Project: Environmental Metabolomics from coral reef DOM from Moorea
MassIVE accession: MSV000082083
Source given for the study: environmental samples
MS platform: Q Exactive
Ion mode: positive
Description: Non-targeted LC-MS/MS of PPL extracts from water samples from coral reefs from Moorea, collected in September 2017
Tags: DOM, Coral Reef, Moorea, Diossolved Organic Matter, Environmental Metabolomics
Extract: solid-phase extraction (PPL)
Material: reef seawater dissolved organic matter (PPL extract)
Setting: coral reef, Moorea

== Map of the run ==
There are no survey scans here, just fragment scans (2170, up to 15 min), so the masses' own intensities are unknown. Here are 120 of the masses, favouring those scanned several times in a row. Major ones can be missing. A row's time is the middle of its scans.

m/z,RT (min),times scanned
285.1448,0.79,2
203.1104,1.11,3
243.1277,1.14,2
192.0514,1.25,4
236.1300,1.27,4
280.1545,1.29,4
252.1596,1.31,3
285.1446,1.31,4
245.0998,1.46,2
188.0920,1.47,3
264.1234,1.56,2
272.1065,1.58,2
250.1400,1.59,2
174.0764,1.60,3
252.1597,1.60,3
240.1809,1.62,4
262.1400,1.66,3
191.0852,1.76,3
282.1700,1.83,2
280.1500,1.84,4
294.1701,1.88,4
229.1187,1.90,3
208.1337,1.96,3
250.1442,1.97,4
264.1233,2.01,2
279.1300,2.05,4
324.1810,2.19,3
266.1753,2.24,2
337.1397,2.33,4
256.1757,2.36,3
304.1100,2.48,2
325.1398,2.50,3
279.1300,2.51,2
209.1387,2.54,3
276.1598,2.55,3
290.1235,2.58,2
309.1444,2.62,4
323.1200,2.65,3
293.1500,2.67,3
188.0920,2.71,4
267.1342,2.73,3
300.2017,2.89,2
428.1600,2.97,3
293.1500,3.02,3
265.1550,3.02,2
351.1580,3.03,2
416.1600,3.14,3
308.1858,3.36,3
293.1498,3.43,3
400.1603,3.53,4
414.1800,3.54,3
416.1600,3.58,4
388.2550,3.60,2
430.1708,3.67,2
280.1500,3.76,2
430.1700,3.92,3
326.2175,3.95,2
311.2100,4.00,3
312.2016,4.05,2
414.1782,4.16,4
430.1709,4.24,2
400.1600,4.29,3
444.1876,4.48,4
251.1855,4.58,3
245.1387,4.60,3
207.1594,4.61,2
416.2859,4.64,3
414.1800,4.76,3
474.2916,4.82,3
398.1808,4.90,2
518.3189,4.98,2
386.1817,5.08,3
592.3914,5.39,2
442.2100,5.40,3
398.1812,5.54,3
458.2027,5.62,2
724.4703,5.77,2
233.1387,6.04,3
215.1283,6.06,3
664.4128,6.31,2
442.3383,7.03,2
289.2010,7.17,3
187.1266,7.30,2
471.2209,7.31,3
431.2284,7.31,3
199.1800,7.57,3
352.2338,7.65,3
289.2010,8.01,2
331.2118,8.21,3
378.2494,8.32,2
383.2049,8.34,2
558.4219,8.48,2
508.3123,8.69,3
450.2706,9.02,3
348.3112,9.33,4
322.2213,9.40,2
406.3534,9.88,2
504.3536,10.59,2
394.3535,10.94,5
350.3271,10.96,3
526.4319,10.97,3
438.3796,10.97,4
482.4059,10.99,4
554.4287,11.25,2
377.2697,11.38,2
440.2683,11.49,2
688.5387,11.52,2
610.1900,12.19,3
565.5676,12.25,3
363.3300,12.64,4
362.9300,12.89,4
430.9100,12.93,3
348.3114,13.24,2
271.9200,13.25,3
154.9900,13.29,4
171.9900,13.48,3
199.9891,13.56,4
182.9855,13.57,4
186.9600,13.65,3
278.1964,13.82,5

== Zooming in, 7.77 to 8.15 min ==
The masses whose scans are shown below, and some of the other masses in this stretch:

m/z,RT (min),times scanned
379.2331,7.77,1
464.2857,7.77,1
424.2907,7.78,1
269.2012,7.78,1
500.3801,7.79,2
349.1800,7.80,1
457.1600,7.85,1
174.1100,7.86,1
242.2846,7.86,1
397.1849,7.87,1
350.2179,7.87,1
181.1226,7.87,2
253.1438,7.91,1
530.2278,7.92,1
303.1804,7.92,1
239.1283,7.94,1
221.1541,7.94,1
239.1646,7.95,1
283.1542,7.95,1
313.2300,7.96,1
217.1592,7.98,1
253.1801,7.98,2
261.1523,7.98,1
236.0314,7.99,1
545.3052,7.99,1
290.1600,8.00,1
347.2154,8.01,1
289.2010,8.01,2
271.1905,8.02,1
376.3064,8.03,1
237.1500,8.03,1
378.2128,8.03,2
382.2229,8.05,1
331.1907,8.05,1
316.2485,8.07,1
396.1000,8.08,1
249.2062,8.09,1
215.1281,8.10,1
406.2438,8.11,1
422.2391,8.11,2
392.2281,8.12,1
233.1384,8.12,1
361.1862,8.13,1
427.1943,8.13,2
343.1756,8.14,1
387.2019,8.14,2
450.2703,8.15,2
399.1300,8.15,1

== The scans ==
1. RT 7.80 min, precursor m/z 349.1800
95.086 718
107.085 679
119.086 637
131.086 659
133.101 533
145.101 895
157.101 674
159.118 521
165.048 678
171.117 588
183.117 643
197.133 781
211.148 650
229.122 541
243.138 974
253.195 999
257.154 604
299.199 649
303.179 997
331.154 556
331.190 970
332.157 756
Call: Tentative composition C23H25O3+.
Assigned peaks:
  257.154 C17H21O2+ loss of C6H4O
  243.138 C16H19O2+ loss of C7H6O
  229.122 C15H17O2+ loss of C8H8O
  211.148 C16H19+ loss of C7H6O3
  197.133 C15H17+ loss of C8H8O3
  183.117 C14H15+ loss of C9H10O3
  171.117 C13H15+ loss of C10H10O3
  159.118 C12H15+ loss of C11H10O3
  157.101 C12H13+ loss of C11H12O3
  145.101 C11H13+
  133.101 C10H13+
  131.086 C10H11+
  119.086 C9H11+
  107.085 C8H11+
  95.086 C7H11+

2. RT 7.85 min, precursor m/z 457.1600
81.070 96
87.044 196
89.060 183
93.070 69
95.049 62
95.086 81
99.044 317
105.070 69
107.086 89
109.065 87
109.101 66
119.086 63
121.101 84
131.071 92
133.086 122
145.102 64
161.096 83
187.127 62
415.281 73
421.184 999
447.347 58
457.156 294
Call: Losses from the precursor: HCl to 421.184. Small ions: 145.102 C11H13+, 133.086 C6H13O3+, 131.071 C6H11O3+, 121.101 C9H13+, 119.086 C9H11+, 109.101 C8H13+, 109.065 C7H9O+, 107.086 C8H11+, 105.070 C8H9+, 99.044 C5H7O2+, 95.086 C7H11+, 95.049 C6H7O+, 93.070 C7H9+, 89.060 C4H9O2+, 87.044 C4H7O2+, 81.070 C6H9+. Commonly read as 89.060 (polyethylene glycol unit), though other structures fit.

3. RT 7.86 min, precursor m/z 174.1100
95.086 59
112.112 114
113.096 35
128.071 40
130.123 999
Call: Ion C8H16NO3+, likely [M+H]+ of C8H15NO3; structure open.
Assigned peaks:
  130.123 C7H16NO+ loss of CO2
  112.112 C7H14N+ loss of CH2O3
  95.086 C7H11+ loss of CH5NO3

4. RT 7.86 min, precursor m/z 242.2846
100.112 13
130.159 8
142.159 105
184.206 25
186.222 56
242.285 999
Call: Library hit: Tetrabutylammonium; C16H36N; [M]+; CCCC[N+](CCCC)(CCCC)CCCC.
Assigned peaks:
  242.285 C16H36N+ (precursor)
  186.222 C12H28N+ loss of C4H8
  184.206 C12H26N+ loss of C4H10
  142.159 C9H20N+ loss of C7H16
  130.159 C8H20N+ loss of C8H16
  100.112 C6H14N+ loss of C10H22

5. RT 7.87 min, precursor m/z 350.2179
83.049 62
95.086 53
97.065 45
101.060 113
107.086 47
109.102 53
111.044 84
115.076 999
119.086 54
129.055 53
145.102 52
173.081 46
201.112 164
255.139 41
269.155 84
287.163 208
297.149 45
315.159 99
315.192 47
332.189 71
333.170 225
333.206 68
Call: Ion C16H32NO7+, likely [M+NH4]+ of C16H28O7; structure open.
Assigned peaks:
  201.112 C10H17O4+ loss of C6H15NO3
  173.081 C8H13O4+ loss of C8H19NO3
  145.102 C11H13+
  129.055 C6H9O3+
  119.086 C9H11+
  115.076 C6H11O2+
  111.044 C6H7O2+
  109.102 C8H13+
  107.086 C8H11+
  101.060 C5H9O2+
  97.065 C6H9O+
  95.086 C7H11+
  83.049 C5H7O+

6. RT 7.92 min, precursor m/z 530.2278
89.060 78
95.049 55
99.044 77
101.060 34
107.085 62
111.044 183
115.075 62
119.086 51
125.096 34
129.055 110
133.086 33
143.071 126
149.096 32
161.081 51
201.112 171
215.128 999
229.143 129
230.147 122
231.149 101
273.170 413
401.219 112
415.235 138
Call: Small ions: 161.081 C7H13O4+, 143.071 C7H11O3+, 129.055 C6H9O3+, 119.086 C9H11+, 115.075 C6H11O2+, 111.044 C6H7O2+, 107.085 C8H11+, 99.044 C5H7O2+, 95.049 C6H7O+, 89.060 C4H9O2+.

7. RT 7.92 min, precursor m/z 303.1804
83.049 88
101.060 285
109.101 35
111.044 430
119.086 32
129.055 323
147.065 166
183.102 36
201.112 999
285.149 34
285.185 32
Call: Ion C15H27O6+, likely [M+H]+ of C15H26O6; structure open. Class: Fatty Acyls.
Assigned peaks:
  201.112 C10H17O4+ loss of C5H10O2
  147.065 C6H11O4+ loss of C9H16O2
  129.055 C6H9O3+ loss of C9H18O3
  111.044 C6H7O2+ loss of C9H20O4
  101.060 C5H9O2+
  83.049 C5H7O+

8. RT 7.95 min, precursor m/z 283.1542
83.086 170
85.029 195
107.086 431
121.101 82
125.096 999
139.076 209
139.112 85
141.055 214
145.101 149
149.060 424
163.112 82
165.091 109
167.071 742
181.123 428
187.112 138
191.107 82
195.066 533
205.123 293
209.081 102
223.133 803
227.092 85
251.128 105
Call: The ion is C15H23O5+.
Assigned peaks:
  251.128 C14H19O4+ loss of CH4O
  227.092 C11H15O5+ loss of C4H8
  223.133 C13H19O3+ loss of C2H4O2
  209.081 C11H13O4+ loss of C4H10O
  205.123 C13H17O2+ loss of C2H6O3
  195.066 C10H11O4+ loss of C5H12O
  191.107 C12H15O2+ loss of C3H8O3
  187.112 C13H15O+
  181.123 C11H17O2+ loss of C4H6O3
  167.071 C9H11O3+ loss of C6H12O2
  165.091 C10H13O2+ loss of C5H10O3
  163.112 C11H15O+ loss of C4H8O4
  149.060 C9H9O2+ loss of C6H14O3
  145.101 C11H13+ loss of C4H10O5
  141.055 C7H9O3+ loss of C8H14O2
  139.112 C9H15O+ loss of C6H8O4
  139.076 C8H11O2+ loss of C7H12O3
  125.096 C8H13O+ loss of C7H10O4
  121.101 C9H13+ loss of C6H10O5
  107.086 C8H11+ loss of C7H12O5
  85.029 C4H5O2+ loss of C11H18O3
  83.086 C6H11+

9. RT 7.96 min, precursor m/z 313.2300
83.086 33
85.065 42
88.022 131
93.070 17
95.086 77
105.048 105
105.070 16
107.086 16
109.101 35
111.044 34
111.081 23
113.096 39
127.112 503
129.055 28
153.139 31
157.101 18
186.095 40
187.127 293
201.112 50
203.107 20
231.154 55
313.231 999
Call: Small ions: 153.139 C9H17N2+, 127.112 C8H15O+, 113.096 C7H13O+, 111.044 C6H7O2+, 109.101 C8H13+, 95.086 C7H11+, 85.065 C5H9O+, 83.086 C6H11+.

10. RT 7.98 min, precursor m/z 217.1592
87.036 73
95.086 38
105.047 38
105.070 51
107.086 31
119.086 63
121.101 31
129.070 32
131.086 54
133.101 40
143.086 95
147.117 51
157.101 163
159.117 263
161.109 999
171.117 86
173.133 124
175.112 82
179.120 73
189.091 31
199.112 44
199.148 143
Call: The ion is C15H21O+.

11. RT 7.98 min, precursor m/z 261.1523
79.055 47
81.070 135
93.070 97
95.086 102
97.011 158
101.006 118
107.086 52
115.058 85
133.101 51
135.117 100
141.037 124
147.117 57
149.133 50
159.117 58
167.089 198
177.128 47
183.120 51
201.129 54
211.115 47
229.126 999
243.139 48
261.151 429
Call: The ion is C13H25O3S+.
Assigned peaks:
  261.151 C13H25O3S+ (precursor)
  229.126 C12H21O2S+ loss of CH4O
  211.115 C12H19OS+
  183.120 C11H19S+ loss of C2H6O3
  177.128 C12H17O+
  167.089 C10H15S+
  159.117 C12H15+
  149.133 C11H17+
  147.117 C11H15+
  141.037 C7H9OS+
  135.117 C10H15+
  133.101 C10H13+
  115.058 C6H11S+ loss of C7H14O3
  107.086 C8H11+
  101.006 C4H5OS+ loss of C9H20O2
  97.011 C5H5S+
  95.086 C7H11+ loss of C6H14O3S
  93.070 C7H9+
  81.070 C6H9+ loss of C7H16O3S
  79.055 C6H7+

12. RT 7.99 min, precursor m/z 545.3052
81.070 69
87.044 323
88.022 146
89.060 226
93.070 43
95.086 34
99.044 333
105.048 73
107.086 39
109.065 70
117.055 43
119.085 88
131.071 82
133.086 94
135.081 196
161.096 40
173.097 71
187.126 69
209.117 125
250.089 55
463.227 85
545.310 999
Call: Small ions: 135.081 C9H11O+, 133.086 C6H13O3+, 131.071 C6H11O3+, 119.085 C9H11+, 117.055 C5H9O3+, 109.065 C7H9O+, 107.086 C8H11+, 99.044 C5H7O2+, 95.086 C7H11+, 93.070 C7H9+, 89.060 C4H9O2+, 87.044 C4H7O2+, 81.070 C6H9+. Commonly read as 133.086 (polyethylene glycol unit), 89.060 (polyethylene glycol unit), though other structures fit.

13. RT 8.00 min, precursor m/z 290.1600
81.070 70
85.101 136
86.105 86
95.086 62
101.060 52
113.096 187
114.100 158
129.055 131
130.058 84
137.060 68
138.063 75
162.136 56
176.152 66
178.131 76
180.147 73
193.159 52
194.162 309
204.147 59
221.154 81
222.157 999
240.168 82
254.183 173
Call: Tentative composition C13H24NO6+. This scan alone may not settle the call. Much of the strong signal is not assigned to this ion.

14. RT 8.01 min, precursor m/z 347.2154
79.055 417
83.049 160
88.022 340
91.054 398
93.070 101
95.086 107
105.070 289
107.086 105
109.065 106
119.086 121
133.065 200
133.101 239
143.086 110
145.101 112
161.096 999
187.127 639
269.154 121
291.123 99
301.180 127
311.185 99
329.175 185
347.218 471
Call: Tentative formulas, best first: C20H31N2OS+, score 0.42. Small ions: 145.101 C11H13+, 143.086 C11H11+, 133.101 C10H13+, 119.086 C9H11+, 109.065 C7H9O+, 107.086 C8H11+, 105.070 C8H9+, 95.086 C7H11+, 93.070 C7H9+, 91.054 C7H7+, 83.049 C5H7O+, 79.055 C6H7+. Commonly read as 91.054 (benzyl or tropylium), though other structures fit.

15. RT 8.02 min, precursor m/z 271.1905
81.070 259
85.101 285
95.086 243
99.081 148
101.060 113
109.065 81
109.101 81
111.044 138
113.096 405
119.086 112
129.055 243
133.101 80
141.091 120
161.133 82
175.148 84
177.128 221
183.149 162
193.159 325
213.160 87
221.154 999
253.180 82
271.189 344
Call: Ion C15H27O4+, likely [M+H]+ of C15H26O4; structure open.
Assigned peaks:
  271.189 C15H27O4+ (precursor)
  253.180 C15H25O3+ loss of H2O
  221.154 C14H21O2+
  193.159 C13H21O+ loss of C2H6O3
  177.128 C12H17O+
  175.148 C13H19+
  161.133 C12H17+
  141.091 C8H13O2+ loss of C7H14O2
  133.101 C10H13+
  129.055 C6H9O3+ loss of C9H18O
  119.086 C9H11+
  113.096 C7H13O+ loss of C8H14O3
  111.044 C6H7O2+ loss of C9H20O2
  109.101 C8H13+ loss of C7H14O4
  109.065 C7H9O+ loss of C8H18O3
  101.060 C5H9O2+ loss of C10H18O2
  99.081 C6H11O+ loss of C9H16O3
  95.086 C7H11+ loss of C8H16O4
  85.101 C6H13+ loss of C9H14O4
  81.070 C6H9+ loss of C9H18O4

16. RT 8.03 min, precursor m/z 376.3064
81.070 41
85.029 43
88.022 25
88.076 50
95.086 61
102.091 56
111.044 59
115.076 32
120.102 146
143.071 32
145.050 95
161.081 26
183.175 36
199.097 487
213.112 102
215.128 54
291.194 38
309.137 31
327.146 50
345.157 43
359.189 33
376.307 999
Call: Tentative formulas, best first: C20H42NO5+, score 0.46. Small ions: 161.081 C7H13O4+, 145.050 C6H9O4+, 143.071 C7H11O3+, 120.102 C5H14NO2+, 115.076 C6H11O2+, 111.044 C6H7O2+, 102.091 C5H12NO+, 95.086 C7H11+, 88.076 C4H10NO+, 85.029 C4H5O2+, 81.070 C6H9+.

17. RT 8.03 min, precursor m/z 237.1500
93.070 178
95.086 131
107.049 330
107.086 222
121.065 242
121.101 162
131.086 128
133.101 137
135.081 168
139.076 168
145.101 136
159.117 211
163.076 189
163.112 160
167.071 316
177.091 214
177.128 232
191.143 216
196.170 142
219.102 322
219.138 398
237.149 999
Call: Ion C14H21O3+, likely [M+H]+ of C14H20O3; structure open.
Assigned peaks:
  237.149 C14H21O3+ (precursor)
  219.138 C14H19O2+ loss of H2O
  191.143 C13H19O+ loss of CH2O2
  177.128 C12H17O+ loss of C2H4O2
  177.091 C11H13O2+ loss of C3H8O
  167.071 C9H11O3+ loss of C5H10
  163.112 C11H15O+ loss of C3H6O2
  163.076 C10H11O2+ loss of C4H10O
  159.117 C12H15+ loss of C2H6O3
  145.101 C11H13+ loss of C3H8O3
  139.076 C8H11O2+ loss of C6H10O
  135.081 C9H11O+ loss of C5H10O2
  133.101 C10H13+ loss of C4H8O3
  131.086 C10H11+ loss of C4H10O3
  121.101 C9H13+ loss of C5H8O3
  121.065 C8H9O+ loss of C6H12O2
  107.086 C8H11+ loss of C6H10O3
  107.049 C7H7O+ loss of C7H14O2
  95.086 C7H11+ loss of C7H10O3
  93.070 C7H9+ loss of C7H12O3

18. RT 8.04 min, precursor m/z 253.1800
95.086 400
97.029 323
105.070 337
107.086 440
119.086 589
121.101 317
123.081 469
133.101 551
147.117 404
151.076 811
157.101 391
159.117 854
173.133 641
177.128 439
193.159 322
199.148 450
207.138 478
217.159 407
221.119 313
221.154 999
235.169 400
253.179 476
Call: Elutes with scan 15, and together they fit one molecule, C15H26O4, as [M+H]+ there and [M+H-H2O]+ here. So this ion is probably C15H25O3+.
Assigned peaks:
  253.179 C15H25O3+ (precursor)
  235.169 C15H23O2+ loss of H2O
  221.154 C14H21O2+ loss of CH4O
  217.159 C15H21O+ loss of 2 H2O
  207.138 C13H19O2+ loss of C2H6O
  199.148 C15H19+ loss of 3 H2O
  193.159 C13H21O+ loss of C2H4O2
  177.128 C12H17O+ loss of C3H8O2
  173.133 C13H17+
  159.117 C12H15+
  157.101 C12H13+
  151.076 C9H11O2+ loss of C6H14O
  147.117 C11H15+ loss of C4H10O3
  133.101 C10H13+ loss of C5H12O3
  123.081 C8H11O+ loss of C7H14O2
  121.101 C9H13+ loss of C6H12O3
  119.086 C9H11+ loss of C6H14O3
  107.086 C8H11+ loss of C7H14O3
  105.070 C8H9+ loss of C7H16O3
  97.029 C5H5O2+ loss of C10H20O
  95.086 C7H11+ loss of C8H14O3

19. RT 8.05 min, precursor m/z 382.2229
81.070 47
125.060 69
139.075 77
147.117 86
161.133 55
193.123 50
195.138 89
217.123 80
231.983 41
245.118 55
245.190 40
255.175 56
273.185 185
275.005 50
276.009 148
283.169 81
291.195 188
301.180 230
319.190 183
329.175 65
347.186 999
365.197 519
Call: Ion C20H32NO6+, likely [M+NH4]+ of C20H28O6; structure open.
Assigned peaks:
  365.197 C20H29O6+ loss of NH3
  347.186 C20H27O5+ loss of H2O + NH3
  329.175 C20H25O4+ loss of 2 H2O + NH3
  319.190 C19H27O4+ loss of CH5NO2
  301.180 C19H25O3+
  291.195 C18H27O3+ loss of C2H5NO3
  283.169 C19H23O2+
  273.185 C18H25O2+ loss of C2H7NO4
  255.175 C18H23O+
  245.190 C17H25O+ loss of C3H7NO5
  217.123 C14H17O2+ loss of C6H15NO4
  195.138 C12H19O2+ loss of C8H13NO4
  193.123 C12H17O2+ loss of C8H15NO4
  161.133 C12H17+
  147.117 C11H15+
  139.075 C8H11O2+
  125.060 C7H9O2+
  81.070 C6H9+

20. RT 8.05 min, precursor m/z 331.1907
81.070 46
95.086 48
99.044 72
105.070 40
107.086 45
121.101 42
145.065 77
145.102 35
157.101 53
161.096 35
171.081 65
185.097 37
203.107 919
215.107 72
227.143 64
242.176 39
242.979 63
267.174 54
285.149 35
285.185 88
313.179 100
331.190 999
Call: The ion is C20H27O4+.
Assigned peaks:
  331.190 C20H27O4+ (precursor)
  313.179 C20H25O3+ loss of H2O
  285.185 C19H25O2+ loss of CH2O2
  267.174 C19H23O+ loss of CH2O2 + H2O
  227.143 C16H19O+ loss of C4H8O3
  215.107 C14H15O2+ loss of C6H12O2
  203.107 C13H15O2+ loss of C7H12O2
  171.081 C12H11O+ loss of C8H16O3
  157.101 C12H13+ loss of C8H14O4
  145.065 C10H9O+ loss of C10H18O3
  121.101 C9H13+
  107.086 C8H11+
  105.070 C8H9+
  99.044 C5H7O2+
  95.086 C7H11+
  81.070 C6H9+

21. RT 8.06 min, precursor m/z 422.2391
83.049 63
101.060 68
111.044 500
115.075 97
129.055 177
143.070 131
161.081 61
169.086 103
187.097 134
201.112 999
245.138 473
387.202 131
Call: Ion C19H36NO9+, likely [M+NH4]+ of C19H32O9; structure open.
Assigned peaks:
  387.202 C19H31O8+ loss of H2O + NH3
  245.138 C12H21O5+ loss of C7H15NO4
  201.112 C10H17O4+
  187.097 C9H15O4+
  169.086 C9H13O3+
  161.081 C7H13O4+
  143.070 C7H11O3+
  129.055 C6H9O3+
  115.075 C6H11O2+
  111.044 C6H7O2+
  101.060 C5H9O2+
  83.049 C5H7O+

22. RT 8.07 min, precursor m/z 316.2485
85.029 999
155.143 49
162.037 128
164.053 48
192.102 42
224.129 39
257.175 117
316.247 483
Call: acylcarnitine; CAR 10:0; C17H33NO4; [M+H]+.
Assigned peaks:
  316.247 C17H34NO4+ (precursor)
  257.175 C14H25O4+ loss of C3H9N
  155.143 C10H19O+ loss of C7H15NO3
  85.029 C4H5O2+

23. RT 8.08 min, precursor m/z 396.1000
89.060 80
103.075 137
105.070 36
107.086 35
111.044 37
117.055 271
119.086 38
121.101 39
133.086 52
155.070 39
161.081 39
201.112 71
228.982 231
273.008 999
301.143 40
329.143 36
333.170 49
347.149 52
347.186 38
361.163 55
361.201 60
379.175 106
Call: Small ions: 133.086 C6H13O3+, 117.055 C5H9O3+, 103.075 C5H11O2+, 89.060 C4H9O2+.

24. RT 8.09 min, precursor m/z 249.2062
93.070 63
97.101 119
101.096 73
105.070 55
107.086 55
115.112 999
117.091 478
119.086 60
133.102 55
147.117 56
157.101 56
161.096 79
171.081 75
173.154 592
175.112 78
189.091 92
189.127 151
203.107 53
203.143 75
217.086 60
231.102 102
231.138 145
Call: Ion C13H29O4+, likely [M+H]+ of C13H28O4; structure open.
Assigned peaks:
  173.154 C10H21O2+ loss of C3H8O2
  147.117 C11H15+
  133.102 C10H13+
  119.086 C9H11+
  117.091 C6H13O2+ loss of C7H16O2
  115.112 C7H15O+ loss of C6H14O3
  107.086 C8H11+
  105.070 C8H9+
  101.096 C6H13O+ loss of C7H16O3
  97.101 C7H13+
  93.070 C7H9+

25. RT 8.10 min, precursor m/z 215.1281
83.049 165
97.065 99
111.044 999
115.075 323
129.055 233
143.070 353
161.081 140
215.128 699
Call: The ion is C11H19O4+.
Assigned peaks:
  215.128 C11H19O4+ (precursor)
  161.081 C7H13O4+ loss of C4H6
  143.070 C7H11O3+ loss of C4H8O
  129.055 C6H9O3+ loss of C5H10O
  115.075 C6H11O2+ loss of C5H8O2
  111.044 C6H7O2+ loss of C5H12O2
  97.065 C6H9O+ loss of C5H10O3
  83.049 C5H7O+ loss of C6H12O3

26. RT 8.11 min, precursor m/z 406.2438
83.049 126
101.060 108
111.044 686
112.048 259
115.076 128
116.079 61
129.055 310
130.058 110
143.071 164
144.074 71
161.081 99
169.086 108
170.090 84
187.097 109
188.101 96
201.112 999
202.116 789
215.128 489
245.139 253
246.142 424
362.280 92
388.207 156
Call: Small ions: 169.086 C9H13O3+, 161.081 C7H13O4+, 143.071 C7H11O3+, 129.055 C6H9O3+, 115.076 C6H11O2+, 111.044 C6H7O2+, 101.060 C5H9O2+, 83.049 C5H7O+.

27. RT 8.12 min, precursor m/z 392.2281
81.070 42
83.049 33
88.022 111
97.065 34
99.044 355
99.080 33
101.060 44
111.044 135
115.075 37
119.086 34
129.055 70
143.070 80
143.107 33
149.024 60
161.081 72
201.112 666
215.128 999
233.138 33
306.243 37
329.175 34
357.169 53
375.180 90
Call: Tentative composition C18H34NO8+. This scan alone may not settle the call.
Assigned peaks:
  215.128 C11H19O4+ loss of C7H15NO4
  201.112 C10H17O4+ loss of C8H17NO4
  161.081 C7H13O4+
  149.024 C8H5O3+
  143.070 C7H11O3+
  129.055 C6H9O3+
  111.044 C6H7O2+
  101.060 C5H9O2+
  99.044 C5H7O2+
  81.070 C6H9+

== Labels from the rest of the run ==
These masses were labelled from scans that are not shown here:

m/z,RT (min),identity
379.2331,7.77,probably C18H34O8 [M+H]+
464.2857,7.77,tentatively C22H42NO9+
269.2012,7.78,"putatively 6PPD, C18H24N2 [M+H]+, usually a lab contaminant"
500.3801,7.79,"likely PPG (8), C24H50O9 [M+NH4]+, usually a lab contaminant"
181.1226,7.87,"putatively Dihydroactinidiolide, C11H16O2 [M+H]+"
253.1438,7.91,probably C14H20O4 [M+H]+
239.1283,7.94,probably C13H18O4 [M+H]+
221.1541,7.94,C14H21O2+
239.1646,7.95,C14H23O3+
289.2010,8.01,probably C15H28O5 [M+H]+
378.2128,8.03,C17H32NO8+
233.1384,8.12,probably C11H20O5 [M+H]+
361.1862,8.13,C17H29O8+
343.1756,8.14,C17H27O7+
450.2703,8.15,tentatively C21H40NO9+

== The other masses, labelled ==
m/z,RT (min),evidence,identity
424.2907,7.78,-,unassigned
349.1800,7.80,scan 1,tentatively C23H25O3+
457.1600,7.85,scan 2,unassigned
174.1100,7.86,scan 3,probably C8H15NO3 [M+H]+
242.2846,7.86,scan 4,"putatively Tetrabutylammonium, C16H36N [M]+, usually a lab contaminant"
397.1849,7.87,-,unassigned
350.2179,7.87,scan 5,probably C16H28O7 [M+NH4]+
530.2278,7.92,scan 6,unassigned
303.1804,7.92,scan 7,probably C15H26O6 [M+H]+
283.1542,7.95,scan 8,C15H23O5+
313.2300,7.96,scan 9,unassigned
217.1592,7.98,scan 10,probably C15H21O+
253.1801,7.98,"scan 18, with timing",probably [M+H-2H2O]+ of the molecule that gives 289.2010 (C15H28O5)
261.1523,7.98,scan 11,C13H25O3S+
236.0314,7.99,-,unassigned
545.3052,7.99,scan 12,unassigned
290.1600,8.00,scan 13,tentatively C13H24NO6+ (the spectrum may be mixed)
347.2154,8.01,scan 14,unassigned
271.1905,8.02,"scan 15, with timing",probably [M+H-H2O]+ of the molecule that gives 289.2010 (C15H28O5)
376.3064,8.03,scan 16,unassigned
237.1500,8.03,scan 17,probably C14H20O3 [M+H]+
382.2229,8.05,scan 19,probably C20H28O6 [M+NH4]+
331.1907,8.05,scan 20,C20H27O4+
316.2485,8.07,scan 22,"CAR 10:0, C17H33NO4 [M+H]+"
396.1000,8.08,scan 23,unassigned
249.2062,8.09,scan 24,probably C13H28O4 [M+H]+
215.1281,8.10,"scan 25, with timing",probably [M+H-H2O]+ of the molecule that gives 233.1384 (C11H20O5)
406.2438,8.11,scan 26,unassigned
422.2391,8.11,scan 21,probably C19H32O9 [M+NH4]+
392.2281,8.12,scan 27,tentatively C18H34NO8+
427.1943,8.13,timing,probably [M+Na]+ of the molecule that gives 422.2391 (C19H32O9)
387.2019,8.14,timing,probably [M+H-H2O]+ of the molecule that gives 422.2391 (C19H32O9)
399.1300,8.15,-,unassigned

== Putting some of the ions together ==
- At 8.01 min, 3 masses probably come from one molecule, C15H28O5: 289.2010 [M+H]+, 271.1905 [M+H-H2O]+ and 253.1801 [M+H-2H2O]+.
- At 8.11 min, 3 masses probably come from one molecule, C19H32O9: 422.2391 [M+NH4]+, 427.1943 [M+Na]+ and 387.2019 [M+H-H2O]+.
- At 8.12 min, 2 masses probably come from one molecule, C11H20O5: 233.1384 [M+H]+ and 215.1281 [M+H-H2O]+.